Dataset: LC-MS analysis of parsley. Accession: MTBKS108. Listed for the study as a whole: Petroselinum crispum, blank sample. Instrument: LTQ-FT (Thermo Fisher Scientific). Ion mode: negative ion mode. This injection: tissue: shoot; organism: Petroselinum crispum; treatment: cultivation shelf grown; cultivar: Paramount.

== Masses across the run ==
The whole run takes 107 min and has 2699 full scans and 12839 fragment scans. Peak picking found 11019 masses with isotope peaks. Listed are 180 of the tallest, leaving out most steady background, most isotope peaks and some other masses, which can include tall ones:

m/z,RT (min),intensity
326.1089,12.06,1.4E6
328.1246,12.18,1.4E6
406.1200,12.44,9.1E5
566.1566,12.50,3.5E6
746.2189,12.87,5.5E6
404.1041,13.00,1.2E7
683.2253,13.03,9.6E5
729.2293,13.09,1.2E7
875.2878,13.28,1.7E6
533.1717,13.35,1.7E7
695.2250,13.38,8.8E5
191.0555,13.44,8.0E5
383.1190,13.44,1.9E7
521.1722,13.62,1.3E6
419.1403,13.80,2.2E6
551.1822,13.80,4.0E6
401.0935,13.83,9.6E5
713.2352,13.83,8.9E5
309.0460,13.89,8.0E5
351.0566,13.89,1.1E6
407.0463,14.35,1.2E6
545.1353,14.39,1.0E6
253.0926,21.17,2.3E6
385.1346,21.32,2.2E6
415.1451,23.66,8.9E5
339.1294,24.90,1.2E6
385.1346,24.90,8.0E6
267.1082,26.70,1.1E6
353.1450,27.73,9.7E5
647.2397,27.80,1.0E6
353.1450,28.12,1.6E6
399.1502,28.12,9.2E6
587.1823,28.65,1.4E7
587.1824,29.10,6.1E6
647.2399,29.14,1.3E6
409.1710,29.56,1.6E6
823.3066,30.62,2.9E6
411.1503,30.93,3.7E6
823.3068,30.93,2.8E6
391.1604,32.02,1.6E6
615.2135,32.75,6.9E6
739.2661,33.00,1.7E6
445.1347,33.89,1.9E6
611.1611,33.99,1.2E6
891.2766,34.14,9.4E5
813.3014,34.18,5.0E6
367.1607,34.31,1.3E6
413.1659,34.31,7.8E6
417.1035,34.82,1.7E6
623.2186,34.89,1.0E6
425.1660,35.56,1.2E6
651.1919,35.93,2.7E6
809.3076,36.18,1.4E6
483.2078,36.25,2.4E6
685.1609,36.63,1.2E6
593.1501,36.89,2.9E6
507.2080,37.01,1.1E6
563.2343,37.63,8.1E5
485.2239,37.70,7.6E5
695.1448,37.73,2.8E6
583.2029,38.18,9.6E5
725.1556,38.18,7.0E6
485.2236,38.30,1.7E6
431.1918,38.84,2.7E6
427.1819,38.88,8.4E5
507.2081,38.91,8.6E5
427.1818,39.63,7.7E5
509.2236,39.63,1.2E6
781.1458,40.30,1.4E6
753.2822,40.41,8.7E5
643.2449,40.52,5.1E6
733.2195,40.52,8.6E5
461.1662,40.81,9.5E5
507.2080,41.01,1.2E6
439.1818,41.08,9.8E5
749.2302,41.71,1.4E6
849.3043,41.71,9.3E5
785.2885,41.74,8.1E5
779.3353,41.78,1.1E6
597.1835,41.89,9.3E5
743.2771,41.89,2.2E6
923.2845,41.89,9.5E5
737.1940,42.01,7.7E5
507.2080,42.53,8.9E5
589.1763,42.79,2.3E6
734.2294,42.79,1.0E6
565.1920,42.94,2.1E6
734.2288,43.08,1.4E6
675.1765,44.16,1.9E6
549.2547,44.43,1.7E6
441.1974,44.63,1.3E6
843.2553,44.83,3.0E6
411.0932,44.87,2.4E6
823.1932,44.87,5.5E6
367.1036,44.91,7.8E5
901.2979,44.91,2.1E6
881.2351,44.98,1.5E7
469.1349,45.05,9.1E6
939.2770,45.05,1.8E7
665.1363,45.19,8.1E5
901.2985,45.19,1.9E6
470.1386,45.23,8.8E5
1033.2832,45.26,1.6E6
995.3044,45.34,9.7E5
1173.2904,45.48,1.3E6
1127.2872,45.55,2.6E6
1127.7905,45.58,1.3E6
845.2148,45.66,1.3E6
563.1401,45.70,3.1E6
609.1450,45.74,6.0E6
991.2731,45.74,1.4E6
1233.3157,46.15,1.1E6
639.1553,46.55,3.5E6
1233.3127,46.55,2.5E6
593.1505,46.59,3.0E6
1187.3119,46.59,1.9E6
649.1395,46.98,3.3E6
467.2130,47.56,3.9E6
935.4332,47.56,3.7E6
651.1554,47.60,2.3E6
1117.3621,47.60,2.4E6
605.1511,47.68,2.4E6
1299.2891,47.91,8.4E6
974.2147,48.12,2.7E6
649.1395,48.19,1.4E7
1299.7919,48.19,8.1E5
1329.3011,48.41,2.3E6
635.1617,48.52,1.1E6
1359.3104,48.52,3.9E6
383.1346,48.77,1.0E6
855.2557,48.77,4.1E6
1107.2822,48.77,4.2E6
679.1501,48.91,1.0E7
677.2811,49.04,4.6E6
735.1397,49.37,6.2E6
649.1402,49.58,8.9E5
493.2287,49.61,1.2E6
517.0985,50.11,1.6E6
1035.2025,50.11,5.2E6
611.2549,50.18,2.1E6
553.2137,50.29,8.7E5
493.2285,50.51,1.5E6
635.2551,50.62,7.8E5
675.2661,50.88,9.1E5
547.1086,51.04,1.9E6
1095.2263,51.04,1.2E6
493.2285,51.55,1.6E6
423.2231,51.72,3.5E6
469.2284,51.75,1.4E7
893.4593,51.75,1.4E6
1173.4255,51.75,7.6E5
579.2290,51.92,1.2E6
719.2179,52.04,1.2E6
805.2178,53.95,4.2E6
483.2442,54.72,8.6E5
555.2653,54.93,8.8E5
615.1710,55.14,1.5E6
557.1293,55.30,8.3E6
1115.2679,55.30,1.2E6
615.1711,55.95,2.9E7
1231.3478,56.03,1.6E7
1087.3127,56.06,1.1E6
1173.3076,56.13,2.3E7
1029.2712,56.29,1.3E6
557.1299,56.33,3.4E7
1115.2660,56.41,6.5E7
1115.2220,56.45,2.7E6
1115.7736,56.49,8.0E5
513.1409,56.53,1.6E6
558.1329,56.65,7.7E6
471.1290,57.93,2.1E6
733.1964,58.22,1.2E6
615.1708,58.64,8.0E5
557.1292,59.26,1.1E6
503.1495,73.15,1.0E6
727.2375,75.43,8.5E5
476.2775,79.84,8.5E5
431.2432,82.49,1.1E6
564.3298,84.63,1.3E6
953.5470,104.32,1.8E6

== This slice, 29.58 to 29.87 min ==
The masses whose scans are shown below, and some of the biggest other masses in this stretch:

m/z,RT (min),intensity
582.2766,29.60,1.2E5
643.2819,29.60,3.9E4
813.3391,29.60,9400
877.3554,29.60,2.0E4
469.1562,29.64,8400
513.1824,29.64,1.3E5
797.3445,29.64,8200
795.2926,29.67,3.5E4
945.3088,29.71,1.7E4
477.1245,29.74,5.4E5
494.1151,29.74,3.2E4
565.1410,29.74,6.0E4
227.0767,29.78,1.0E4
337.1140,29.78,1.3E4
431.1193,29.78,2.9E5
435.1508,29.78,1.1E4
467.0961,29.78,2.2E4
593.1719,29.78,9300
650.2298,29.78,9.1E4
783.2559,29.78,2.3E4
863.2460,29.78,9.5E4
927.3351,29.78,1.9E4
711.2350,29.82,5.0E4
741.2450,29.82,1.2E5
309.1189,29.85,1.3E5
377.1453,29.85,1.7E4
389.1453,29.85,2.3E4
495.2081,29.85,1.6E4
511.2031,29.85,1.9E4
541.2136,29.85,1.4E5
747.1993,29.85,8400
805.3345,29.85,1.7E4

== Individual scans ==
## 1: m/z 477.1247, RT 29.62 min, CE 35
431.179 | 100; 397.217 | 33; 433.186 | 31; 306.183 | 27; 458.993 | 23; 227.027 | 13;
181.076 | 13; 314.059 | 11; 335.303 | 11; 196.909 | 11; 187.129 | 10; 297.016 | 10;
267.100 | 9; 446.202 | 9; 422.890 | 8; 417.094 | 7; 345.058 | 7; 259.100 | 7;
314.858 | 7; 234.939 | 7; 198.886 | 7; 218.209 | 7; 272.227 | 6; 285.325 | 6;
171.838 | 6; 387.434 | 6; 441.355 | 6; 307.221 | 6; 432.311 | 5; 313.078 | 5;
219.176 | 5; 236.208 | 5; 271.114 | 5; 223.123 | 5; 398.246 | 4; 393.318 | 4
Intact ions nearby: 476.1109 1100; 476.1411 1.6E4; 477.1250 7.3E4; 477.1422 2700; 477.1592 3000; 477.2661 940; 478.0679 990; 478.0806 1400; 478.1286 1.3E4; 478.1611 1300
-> Ion formula probably C19H25O14-. A better scan would help confirm this. Some main peaks are unassigned, so the spectrum may be mixed.

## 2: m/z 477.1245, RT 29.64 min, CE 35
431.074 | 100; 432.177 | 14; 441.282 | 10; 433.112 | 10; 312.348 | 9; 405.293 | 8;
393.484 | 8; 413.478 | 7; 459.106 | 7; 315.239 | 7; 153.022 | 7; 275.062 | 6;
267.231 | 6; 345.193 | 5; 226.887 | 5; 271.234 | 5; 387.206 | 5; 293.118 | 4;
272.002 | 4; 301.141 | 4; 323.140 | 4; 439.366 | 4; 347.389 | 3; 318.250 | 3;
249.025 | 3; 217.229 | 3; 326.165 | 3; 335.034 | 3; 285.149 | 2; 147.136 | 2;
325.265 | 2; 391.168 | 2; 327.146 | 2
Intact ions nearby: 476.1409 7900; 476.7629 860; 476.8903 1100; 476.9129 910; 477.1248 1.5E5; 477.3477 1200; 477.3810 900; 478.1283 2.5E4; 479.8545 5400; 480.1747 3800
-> Ion formula probably C19H25O14-. A better scan would help confirm this. Some main peaks are unassigned, so the spectrum may be mixed.

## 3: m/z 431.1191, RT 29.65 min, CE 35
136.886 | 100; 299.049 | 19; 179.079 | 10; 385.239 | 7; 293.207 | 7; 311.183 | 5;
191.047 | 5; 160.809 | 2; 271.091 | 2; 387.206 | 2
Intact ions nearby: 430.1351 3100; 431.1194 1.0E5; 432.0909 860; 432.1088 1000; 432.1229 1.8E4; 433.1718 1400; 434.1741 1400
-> Appears at about the same time as scan 1, and together they fit one molecule, C18H24O12, as [M+HCOO]- there and [M-H]- here. The ion is then C18H23O12-.

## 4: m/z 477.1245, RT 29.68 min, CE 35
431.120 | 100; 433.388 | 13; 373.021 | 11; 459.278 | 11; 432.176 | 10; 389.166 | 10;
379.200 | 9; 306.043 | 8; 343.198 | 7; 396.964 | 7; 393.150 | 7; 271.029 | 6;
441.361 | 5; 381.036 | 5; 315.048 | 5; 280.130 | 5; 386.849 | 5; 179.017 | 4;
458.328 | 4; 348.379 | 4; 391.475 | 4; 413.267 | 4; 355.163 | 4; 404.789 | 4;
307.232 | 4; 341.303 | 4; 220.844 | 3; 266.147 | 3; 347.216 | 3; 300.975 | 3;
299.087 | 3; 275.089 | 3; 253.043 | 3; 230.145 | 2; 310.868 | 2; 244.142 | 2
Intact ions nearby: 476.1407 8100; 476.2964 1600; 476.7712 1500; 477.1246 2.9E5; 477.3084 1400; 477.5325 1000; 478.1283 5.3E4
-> Ion formula probably C19H25O14-. Confidence 0.70.
Peaks: 431.120 C18H23O12- (loss of CH2O2)

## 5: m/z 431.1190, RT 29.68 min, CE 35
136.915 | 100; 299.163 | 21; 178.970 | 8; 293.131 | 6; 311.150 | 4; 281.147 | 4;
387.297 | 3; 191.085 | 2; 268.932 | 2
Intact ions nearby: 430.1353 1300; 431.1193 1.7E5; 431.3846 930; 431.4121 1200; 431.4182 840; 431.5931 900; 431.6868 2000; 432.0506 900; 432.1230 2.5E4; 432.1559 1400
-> Comes out with scan 1, and together they fit one molecule, C18H24O12, as [M+HCOO]- there and [M-H]- here. The ion is then C18H23O12-.

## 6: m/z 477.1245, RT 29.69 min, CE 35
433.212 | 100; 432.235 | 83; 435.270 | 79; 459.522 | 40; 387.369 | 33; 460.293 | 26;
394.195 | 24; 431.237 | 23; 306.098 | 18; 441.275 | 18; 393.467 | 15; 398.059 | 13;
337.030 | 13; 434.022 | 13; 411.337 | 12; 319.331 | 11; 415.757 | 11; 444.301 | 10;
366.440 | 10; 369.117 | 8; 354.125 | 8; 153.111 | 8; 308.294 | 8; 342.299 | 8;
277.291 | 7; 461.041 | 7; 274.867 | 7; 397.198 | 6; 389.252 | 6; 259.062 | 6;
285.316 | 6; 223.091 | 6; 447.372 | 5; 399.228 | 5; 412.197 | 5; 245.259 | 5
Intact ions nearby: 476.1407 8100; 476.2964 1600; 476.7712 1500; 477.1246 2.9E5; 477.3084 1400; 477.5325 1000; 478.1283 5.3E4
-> Ion formula probably C19H25O14-. A better scan would help confirm this. Some main peaks are unassigned, so the spectrum may be mixed.

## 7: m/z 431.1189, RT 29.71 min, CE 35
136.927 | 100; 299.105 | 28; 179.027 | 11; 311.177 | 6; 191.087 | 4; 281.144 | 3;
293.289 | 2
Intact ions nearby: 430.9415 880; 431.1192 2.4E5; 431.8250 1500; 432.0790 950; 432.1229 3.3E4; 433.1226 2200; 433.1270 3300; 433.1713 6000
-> Appears at about the same time as scan 1, and the two masses fit one molecule, C18H24O12, as [M+HCOO]- there and [M-H]- here. So this ion is probably C18H23O12-.

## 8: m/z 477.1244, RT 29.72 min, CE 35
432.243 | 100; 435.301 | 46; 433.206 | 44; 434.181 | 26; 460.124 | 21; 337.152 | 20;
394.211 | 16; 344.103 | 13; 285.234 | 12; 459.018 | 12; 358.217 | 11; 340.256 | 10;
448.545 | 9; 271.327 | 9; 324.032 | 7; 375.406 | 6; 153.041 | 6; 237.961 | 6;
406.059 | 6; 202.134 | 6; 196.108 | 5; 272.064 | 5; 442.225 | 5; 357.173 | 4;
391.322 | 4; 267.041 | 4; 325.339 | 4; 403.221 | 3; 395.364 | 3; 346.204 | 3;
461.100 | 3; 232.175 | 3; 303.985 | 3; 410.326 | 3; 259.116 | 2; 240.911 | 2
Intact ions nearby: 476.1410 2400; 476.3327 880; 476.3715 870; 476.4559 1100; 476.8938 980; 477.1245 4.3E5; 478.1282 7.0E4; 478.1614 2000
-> Ion formula probably C19H25O14-. A better scan would help confirm this. Some main peaks are unassigned, so the spectrum may be mixed.

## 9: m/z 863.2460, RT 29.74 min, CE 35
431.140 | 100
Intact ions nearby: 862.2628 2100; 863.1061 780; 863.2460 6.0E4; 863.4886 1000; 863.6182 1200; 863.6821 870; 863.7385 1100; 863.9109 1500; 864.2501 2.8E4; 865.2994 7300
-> Ion formula probably C36H47O24-. This ion alone may not settle the call. Confidence 0.56.
Peaks: 431.140 C15H27O14-

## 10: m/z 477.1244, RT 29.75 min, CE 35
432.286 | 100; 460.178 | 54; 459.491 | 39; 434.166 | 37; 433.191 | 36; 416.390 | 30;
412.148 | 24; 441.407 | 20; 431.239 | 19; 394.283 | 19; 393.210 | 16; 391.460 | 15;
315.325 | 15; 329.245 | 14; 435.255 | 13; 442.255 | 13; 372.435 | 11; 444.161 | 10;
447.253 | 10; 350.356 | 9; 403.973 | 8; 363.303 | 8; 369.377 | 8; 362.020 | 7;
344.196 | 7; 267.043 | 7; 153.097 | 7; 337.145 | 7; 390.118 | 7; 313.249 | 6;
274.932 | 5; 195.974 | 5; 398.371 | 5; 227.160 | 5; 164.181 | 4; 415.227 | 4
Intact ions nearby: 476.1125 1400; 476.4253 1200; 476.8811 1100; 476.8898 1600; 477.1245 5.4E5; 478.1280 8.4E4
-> Ion formula probably C19H25O14-. A better scan would help confirm this. Some main peaks are unassigned, so the spectrum may be mixed.

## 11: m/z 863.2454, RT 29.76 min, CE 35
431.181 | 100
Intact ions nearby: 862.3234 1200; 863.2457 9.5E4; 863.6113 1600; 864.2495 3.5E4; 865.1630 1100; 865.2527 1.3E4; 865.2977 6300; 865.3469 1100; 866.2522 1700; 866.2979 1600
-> Ion formula probably C36H47O24-. This ion alone may not settle the call. Confidence 0.71.
Peaks: 431.181 C34H23-

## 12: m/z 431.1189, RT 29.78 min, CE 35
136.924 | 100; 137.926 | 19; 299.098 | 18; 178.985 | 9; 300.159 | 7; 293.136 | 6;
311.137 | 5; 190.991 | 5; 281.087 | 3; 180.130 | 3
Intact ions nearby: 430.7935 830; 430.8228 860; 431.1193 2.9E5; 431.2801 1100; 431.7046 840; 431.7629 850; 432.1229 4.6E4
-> Appears at about the same time as scan 1, and the two masses fit one molecule, C18H24O12, as [M+HCOO]- there and [M-H]- here. So this ion is probably C18H23O12-.

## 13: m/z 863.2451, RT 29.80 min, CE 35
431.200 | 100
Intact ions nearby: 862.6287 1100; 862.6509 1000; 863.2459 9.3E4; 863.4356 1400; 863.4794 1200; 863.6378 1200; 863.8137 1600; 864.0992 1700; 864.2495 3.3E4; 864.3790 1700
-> Ion C36H47O24-, likely [2M-H]- of C18H24O12; structure open. This ion alone may not settle the call. Confidence 0.75.
Peaks: 431.200 C31H27O2-

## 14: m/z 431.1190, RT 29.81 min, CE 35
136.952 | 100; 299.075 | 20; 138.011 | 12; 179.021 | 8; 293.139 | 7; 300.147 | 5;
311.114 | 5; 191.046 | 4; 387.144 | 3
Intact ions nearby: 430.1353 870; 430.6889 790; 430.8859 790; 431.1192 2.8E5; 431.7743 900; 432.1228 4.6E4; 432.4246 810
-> Appears at about the same time as scan 1, and together they fit one molecule, C18H24O12, as [M+HCOO]- there and [M-H]- here. So this ion is probably C18H23O12-.

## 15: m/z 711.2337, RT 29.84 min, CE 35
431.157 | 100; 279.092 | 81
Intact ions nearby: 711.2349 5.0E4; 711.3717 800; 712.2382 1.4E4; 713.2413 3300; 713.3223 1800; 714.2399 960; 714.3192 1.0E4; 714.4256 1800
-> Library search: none. Candidate ion formulas, none certain: C33H45O13P2-, score 0.45.

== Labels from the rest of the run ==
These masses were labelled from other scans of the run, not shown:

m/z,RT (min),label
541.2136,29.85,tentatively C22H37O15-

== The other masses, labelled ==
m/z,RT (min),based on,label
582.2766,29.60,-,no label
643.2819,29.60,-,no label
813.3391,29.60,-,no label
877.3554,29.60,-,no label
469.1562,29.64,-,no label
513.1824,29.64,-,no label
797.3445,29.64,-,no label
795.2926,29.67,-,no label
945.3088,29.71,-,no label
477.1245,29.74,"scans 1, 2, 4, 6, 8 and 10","tentatively C19H25O14- (the spectrum may be mixed), which with 431.1193, 467.0961 and 494.1151 fits [M+HCOO]- of C18H24O12"
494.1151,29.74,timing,probably [M+NO3]- of the molecule that gives 477.1245 (tentatively C18H24O12)
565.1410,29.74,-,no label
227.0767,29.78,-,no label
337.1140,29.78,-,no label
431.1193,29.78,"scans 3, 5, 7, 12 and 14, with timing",probably [M-H]- of the molecule that gives 477.1245 (tentatively C18H24O12)
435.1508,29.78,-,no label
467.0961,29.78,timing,probably [M+Cl]- of the molecule that gives 477.1245 (tentatively C18H24O12)
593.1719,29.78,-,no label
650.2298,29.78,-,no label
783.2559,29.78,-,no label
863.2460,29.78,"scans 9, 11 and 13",probably C18H24O12 [2M-H]-
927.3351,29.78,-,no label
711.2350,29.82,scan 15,no label
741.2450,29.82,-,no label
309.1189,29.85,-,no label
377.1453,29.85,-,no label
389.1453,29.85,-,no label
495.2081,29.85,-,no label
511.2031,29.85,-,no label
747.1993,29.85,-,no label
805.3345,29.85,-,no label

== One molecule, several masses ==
- At 29.74 min, 4 masses probably come from one molecule, C18H24O12: 477.1245 [M+HCOO]-, 431.1193 [M-H]-, 467.0961 [M+Cl]- and 494.1151 [M+NO3]-.